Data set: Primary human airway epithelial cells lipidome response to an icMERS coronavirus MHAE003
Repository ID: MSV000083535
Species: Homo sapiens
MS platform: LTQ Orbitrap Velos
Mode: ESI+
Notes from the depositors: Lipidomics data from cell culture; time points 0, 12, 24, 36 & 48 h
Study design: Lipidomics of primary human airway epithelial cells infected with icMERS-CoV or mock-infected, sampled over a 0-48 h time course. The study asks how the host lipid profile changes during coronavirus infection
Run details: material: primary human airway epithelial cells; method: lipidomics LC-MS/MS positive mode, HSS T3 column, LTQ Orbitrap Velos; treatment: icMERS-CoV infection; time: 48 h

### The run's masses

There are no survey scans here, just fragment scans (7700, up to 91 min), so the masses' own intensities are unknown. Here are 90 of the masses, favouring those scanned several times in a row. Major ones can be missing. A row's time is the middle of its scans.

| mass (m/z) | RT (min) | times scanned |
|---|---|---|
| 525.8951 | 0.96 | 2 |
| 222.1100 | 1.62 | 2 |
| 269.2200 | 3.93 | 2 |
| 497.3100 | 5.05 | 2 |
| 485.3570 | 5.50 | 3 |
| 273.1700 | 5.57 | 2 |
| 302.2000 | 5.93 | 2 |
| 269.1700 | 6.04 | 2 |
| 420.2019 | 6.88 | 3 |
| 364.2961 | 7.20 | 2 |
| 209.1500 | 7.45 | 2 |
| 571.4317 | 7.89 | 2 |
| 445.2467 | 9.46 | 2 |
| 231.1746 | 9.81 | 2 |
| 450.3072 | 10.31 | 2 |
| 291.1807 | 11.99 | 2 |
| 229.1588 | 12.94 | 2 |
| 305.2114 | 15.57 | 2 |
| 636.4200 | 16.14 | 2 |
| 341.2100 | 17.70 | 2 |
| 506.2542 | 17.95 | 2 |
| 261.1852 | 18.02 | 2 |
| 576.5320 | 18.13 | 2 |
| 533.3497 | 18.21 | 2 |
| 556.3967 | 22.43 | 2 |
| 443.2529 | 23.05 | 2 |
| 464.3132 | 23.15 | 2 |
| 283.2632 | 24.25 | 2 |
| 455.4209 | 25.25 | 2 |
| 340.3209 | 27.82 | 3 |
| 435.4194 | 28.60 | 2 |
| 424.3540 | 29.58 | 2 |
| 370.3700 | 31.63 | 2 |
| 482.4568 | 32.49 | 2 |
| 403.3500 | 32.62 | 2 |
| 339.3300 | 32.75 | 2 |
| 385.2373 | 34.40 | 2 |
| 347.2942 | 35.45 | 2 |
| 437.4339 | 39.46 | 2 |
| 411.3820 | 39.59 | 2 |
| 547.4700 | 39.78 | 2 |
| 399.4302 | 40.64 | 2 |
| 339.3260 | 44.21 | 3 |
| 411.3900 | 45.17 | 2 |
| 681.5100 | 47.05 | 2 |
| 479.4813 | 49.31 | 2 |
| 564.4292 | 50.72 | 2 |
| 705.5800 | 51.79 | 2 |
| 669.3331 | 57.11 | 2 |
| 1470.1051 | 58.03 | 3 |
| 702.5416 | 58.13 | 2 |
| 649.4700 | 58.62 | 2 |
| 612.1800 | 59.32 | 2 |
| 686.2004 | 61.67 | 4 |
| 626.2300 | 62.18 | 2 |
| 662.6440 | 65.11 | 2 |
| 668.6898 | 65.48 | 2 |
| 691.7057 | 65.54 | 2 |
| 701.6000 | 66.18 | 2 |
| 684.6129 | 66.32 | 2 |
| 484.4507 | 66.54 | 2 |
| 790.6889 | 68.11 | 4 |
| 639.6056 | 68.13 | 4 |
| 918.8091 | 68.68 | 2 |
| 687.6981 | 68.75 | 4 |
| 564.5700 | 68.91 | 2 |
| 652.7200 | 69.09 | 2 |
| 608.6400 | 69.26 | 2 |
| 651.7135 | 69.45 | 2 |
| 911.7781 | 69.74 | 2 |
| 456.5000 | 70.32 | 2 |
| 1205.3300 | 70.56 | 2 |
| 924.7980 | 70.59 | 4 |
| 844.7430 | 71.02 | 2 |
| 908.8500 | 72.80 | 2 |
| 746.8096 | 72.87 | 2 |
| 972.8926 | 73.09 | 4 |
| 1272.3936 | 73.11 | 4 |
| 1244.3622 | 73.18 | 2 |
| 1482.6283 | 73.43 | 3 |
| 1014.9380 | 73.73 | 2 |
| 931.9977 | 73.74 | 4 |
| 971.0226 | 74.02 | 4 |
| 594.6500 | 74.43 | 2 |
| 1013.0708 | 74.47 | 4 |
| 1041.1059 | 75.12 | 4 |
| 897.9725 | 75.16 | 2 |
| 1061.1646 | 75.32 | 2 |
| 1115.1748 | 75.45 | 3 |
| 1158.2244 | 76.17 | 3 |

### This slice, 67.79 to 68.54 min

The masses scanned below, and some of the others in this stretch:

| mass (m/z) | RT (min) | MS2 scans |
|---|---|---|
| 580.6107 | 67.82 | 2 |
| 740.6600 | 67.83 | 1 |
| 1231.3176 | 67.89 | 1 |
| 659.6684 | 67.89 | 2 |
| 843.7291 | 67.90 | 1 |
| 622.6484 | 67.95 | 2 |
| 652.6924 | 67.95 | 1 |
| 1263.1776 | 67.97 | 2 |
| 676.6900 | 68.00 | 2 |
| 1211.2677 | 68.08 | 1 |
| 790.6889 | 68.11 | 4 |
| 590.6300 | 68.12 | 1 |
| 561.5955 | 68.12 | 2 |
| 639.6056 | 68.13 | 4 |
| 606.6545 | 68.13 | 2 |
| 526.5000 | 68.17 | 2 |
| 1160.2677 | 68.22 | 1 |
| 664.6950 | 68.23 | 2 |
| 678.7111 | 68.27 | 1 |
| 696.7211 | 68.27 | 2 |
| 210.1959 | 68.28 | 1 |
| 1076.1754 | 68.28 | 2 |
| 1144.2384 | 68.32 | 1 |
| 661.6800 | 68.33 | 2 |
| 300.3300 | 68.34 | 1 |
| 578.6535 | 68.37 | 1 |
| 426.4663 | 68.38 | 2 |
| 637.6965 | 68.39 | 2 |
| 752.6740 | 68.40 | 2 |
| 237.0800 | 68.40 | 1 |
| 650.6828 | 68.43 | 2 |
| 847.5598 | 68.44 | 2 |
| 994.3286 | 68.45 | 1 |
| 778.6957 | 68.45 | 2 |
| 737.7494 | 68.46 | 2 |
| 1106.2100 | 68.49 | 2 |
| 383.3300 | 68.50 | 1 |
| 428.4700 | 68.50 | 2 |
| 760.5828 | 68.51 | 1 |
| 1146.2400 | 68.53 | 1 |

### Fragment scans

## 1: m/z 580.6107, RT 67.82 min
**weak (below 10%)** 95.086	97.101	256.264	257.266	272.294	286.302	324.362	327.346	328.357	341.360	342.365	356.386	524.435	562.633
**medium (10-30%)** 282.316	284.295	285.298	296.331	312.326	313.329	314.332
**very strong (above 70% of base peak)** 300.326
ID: Reads as inorganic or metal-containing ion. A better scan would help confirm this.

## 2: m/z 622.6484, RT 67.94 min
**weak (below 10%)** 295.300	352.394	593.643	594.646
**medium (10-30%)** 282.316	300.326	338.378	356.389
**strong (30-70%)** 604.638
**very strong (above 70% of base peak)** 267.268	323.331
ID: Tentative composition C41H84NO2+.
Peak assignments: m/z 604.638 C41H82NO+ (loss of H2O); m/z 356.389 C23H50NO+; m/z 338.378 C23H48N+; m/z 323.331 C22H43O+; m/z 300.326 C19H42NO+; m/z 295.300 C20H39O+; m/z 282.316 C19H40N+; m/z 267.268 C18H35O+

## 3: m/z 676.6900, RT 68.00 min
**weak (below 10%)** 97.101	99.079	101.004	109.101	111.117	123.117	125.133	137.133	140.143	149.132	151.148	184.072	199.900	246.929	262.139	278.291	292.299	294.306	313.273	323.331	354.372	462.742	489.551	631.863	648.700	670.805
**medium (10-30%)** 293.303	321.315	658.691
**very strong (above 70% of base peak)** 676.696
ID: Precursor loses CO to 648.700. Fragments with one fitting formula: 151.148 C11H19+, 149.132 C11H17+, 140.143 C9H18N+, 137.133 C10H17+, 125.133 C9H17+, 123.117 C9H15+, 111.117 C8H15+, 109.101 C8H13+, 97.101 C7H13+.

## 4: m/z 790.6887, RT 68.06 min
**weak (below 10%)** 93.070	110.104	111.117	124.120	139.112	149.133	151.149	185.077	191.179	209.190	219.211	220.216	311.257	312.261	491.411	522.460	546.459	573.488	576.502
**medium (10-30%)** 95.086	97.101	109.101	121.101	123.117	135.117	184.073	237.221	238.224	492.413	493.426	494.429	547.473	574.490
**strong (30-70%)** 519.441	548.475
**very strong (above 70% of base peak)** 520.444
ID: Lipid: TG 46:3 (C49H88O6, [M+NH4]+).
Peak assignments: m/z 573.488 C37H65O4+; m/z 547.473 C35H63O4+; m/z 519.441 C33H59O4+; m/z 493.426 C31H57O4+; m/z 491.411 C31H55O4+; m/z 311.257 C19H35O3+; m/z 237.221 C16H29O+; m/z 219.211 C16H27+; m/z 209.190 C14H25O+; m/z 191.179 C14H23+; m/z 149.133 C11H17+; m/z 135.117 C10H15+; m/z 123.117 C9H15+; m/z 121.101 C9H13+; m/z 111.117 C8H15+; m/z 109.101 C8H13+; m/z 97.101 C7H13+; m/z 95.086 C7H11+; m/z 93.070 C7H9+

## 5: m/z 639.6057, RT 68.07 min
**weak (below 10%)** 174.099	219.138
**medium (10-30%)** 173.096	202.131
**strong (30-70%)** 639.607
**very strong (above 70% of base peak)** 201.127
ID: Ranked ion formulas (unconfirmed): C44H79O2+ 0.71; C39H79N2O4+ 0.14. If right, neutral C44H78O2, [M+H]+. Under C44H79O2+: fragments: 219.138 C14H19O2+, 201.127 C14H17O+, 173.096 C12H13O+.

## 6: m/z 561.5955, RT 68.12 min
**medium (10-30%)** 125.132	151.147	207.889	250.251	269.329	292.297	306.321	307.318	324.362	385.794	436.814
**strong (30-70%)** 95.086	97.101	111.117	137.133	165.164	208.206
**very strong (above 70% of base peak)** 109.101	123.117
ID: Tentative composition C39H77O+. A better scan would help confirm this.
Structure candidates for C39H76O [M+H]+, most likely first: nonatriacont-30-en-2-one, CCCCCCCCC=CCCCCCCCCCCCCCCCCCCCCCCCCCCCC(C)=O: 0.29; nonatriaconta-9,30-dien-20-ol, CCCCCCCCC=CCCCCCCCCCC(O)CCCCCCCCCC=CCCCCCCCC: 0.04; other: 0.67
Peak assignments: m/z 165.164 C12H21+; m/z 137.133 C10H17+; m/z 125.132 C9H17+; m/z 123.117 C9H15+; m/z 111.117 C8H15+; m/z 109.101 C8H13+; m/z 97.101 C7H13+; m/z 95.086 C7H11+

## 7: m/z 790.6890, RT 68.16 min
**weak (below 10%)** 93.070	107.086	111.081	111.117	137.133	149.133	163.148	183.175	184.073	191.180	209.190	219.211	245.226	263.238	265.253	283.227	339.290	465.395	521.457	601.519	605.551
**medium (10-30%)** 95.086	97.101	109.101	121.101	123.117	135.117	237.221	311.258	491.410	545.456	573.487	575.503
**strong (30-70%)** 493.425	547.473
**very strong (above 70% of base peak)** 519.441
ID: [M+NH4]+ of TG 46:3, C49H88O6 (rule-based lipid annotation).
Peak assignments: m/z 605.551 C39H73O4+; m/z 601.519 C39H69O4+; m/z 575.503 C37H67O4+; m/z 573.487 C37H65O4+; m/z 547.473 C35H63O4+; m/z 545.456 C35H61O4+; m/z 521.457 C33H61O4+; m/z 519.441 C33H59O4+; m/z 493.425 C31H57O4+; m/z 491.410 C31H55O4+; m/z 339.290 C21H39O3+; m/z 311.258 C19H35O3+; m/z 283.227 C17H31O3+; m/z 265.253 C18H33O+; m/z 263.238 C18H31O+; m/z 237.221 C16H29O+; m/z 219.211 C16H27+; m/z 209.190 C14H25O+; m/z 191.180 C14H23+; m/z 183.175 C12H23O+; m/z 163.148 C12H19+; m/z 149.133 C11H17+; m/z 137.133 C10H17+; m/z 135.117 C10H15+; m/z 123.117 C9H15+; m/z 121.101 C9H13+; m/z 111.117 C8H15+; m/z 109.101 C8H13+; m/z 107.086 C8H11+; m/z 97.101 C7H13+; m/z 95.086 C7H11+; m/z 93.070 C7H9+

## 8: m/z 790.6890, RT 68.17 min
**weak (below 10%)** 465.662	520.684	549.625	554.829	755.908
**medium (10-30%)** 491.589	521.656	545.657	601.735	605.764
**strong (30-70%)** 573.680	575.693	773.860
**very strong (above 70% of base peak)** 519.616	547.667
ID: The ion is C49H92NO6+. A better scan would help confirm this.

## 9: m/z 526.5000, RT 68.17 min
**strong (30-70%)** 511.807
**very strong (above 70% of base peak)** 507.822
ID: Reads as inorganic or metal-containing ion. A better scan would help confirm this.

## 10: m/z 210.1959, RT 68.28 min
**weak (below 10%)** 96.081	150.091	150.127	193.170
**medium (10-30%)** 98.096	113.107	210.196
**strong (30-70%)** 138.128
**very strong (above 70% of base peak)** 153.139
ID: C12H24N3+; most likely C12H23N3 as [M+H]+. No structure assigned.
Peak assignments: m/z 210.196 C12H24N3+ precursor; m/z 193.170 C12H21N2+ (loss of NH3); m/z 153.139 C9H17N2+ (loss of C3H7N); m/z 150.127 C10H16N+ (loss of C2H8N2); m/z 138.128 C9H16N+ (loss of C3H8N2); m/z 113.107 C6H13N2+ (loss of C6H11N); m/z 98.096 C6H12N+; m/z 96.081 C6H10N+

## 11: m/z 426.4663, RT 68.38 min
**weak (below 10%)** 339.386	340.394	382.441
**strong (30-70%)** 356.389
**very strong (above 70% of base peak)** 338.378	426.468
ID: The ion is C28H60NO+. Likely class: Organonitrogen compounds.
Peak assignments: m/z 426.468 C28H60NO+ precursor; m/z 356.389 C23H50NO+ (loss of C5H10); m/z 340.394 C23H50N+ (loss of C5H10O); m/z 338.378 C23H48N+ (loss of C5H12O)

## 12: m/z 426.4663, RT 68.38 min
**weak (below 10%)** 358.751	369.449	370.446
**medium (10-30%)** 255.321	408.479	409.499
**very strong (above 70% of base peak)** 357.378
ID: Tentative composition C28H60NO+. Some main peaks are unassigned, so the spectrum may be mixed.

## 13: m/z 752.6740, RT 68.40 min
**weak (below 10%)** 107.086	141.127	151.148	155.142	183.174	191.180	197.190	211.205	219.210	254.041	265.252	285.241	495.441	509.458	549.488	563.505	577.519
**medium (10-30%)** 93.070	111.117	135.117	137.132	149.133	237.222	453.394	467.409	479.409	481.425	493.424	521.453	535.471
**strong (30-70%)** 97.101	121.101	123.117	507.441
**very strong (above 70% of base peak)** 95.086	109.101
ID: Lipid: TG 43:1 (C46H86O6, [M+NH4]+). Only the total of carbons and double bonds is known.
Peak assignments: m/z 577.519 C37H69O4+; m/z 563.505 C36H67O4+; m/z 549.488 C35H65O4+; m/z 535.471 C34H63O4+; m/z 521.453 C33H61O4+; m/z 509.458 C32H61O4+; m/z 507.441 C32H59O4+; m/z 495.441 C31H59O4+; m/z 493.424 C31H57O4+; m/z 481.425 C30H57O4+; m/z 479.409 C30H55O4+; m/z 467.409 C29H55O4+; m/z 453.394 C28H53O4+; m/z 285.241 C17H33O3+; m/z 265.252 C18H33O+; m/z 237.222 C16H29O+; m/z 219.210 C16H27+; m/z 211.205 C14H27O+; m/z 197.190 C13H25O+; m/z 191.180 C14H23+; m/z 183.174 C12H23O+; m/z 155.142 C10H19O+; m/z 151.148 C11H19+; m/z 149.133 C11H17+; m/z 141.127 C9H17O+; m/z 137.132 C10H17+; m/z 135.117 C10H15+; m/z 123.117 C9H15+; m/z 121.101 C9H13+; m/z 111.117 C8H15+; m/z 109.101 C8H13+; m/z 107.086 C8H11+; m/z 97.101 C7H13+; m/z 95.086 C7H11+; m/z 93.070 C7H9+

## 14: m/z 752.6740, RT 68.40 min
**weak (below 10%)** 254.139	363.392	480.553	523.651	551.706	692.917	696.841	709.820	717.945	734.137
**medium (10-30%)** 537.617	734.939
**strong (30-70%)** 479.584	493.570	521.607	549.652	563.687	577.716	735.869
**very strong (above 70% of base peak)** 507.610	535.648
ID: Tentative composition C46H90NO6+.

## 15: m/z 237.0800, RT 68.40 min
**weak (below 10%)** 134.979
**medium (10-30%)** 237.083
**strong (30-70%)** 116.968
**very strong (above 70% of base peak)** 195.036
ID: Reads as inorganic or metal-containing ion.

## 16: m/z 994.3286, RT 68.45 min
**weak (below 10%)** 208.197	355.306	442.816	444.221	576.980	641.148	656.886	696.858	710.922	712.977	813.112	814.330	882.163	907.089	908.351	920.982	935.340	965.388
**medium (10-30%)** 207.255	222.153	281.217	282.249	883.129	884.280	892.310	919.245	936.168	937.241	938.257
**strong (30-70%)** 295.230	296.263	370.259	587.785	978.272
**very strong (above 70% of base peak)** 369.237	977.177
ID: Reads as siloxane background ion. A better scan would help confirm this.

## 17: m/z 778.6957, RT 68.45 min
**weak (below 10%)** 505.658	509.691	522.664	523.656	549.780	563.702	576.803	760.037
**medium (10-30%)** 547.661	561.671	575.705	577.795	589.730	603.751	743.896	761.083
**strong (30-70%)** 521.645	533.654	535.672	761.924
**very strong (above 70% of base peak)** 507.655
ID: Tentative composition C48H92NO6+. A better scan would help confirm this.

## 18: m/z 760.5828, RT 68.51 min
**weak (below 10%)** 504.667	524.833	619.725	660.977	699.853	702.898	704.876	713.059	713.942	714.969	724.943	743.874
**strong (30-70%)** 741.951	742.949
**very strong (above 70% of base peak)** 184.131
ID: Tentative composition C42H83NO8P+.

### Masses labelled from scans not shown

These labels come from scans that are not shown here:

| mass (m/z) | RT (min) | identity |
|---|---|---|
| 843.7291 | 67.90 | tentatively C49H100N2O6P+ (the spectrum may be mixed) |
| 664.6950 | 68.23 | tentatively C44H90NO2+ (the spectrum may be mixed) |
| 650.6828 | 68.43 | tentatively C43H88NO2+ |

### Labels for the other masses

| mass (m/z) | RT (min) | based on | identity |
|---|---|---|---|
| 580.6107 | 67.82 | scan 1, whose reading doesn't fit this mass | unlabelled |
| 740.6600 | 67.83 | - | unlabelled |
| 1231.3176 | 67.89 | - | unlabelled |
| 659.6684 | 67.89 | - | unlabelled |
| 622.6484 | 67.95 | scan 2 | tentatively C41H84NO2+ |
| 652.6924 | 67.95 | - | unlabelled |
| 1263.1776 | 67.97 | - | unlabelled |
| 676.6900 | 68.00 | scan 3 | unlabelled |
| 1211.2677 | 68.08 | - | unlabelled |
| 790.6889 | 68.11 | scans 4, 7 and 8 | TG 46:3, C49H88O6 [M+NH4]+ |
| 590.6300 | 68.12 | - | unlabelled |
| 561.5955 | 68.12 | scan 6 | tentatively C39H77O+ |
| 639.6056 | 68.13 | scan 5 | unlabelled |
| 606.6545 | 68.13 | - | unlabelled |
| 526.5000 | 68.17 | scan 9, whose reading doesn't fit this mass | unlabelled |
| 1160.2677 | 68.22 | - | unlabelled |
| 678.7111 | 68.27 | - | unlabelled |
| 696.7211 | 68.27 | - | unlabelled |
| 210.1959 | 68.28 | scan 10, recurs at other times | probably C12H23N3 [M+H]+ (perhaps background, or a peak's tail) |
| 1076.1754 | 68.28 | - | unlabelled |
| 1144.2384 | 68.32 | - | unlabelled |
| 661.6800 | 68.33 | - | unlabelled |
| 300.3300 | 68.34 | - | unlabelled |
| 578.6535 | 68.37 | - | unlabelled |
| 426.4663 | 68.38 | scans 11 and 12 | C28H60NO+ |
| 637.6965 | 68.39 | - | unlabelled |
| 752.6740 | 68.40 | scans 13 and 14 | TG 43:1, C46H86O6 [M+NH4]+ |
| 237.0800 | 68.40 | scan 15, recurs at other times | probably an inorganic or metal-containing ion (perhaps background, or a peak's tail) |
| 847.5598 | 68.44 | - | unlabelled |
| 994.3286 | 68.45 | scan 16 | probably a siloxane background ion |
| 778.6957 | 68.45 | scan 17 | tentatively C48H92NO6+ |
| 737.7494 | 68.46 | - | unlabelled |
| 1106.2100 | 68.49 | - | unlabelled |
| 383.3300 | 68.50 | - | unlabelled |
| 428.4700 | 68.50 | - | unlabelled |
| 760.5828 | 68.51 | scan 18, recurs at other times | tentatively C42H83NO8P+ (perhaps background, or a peak's tail) |
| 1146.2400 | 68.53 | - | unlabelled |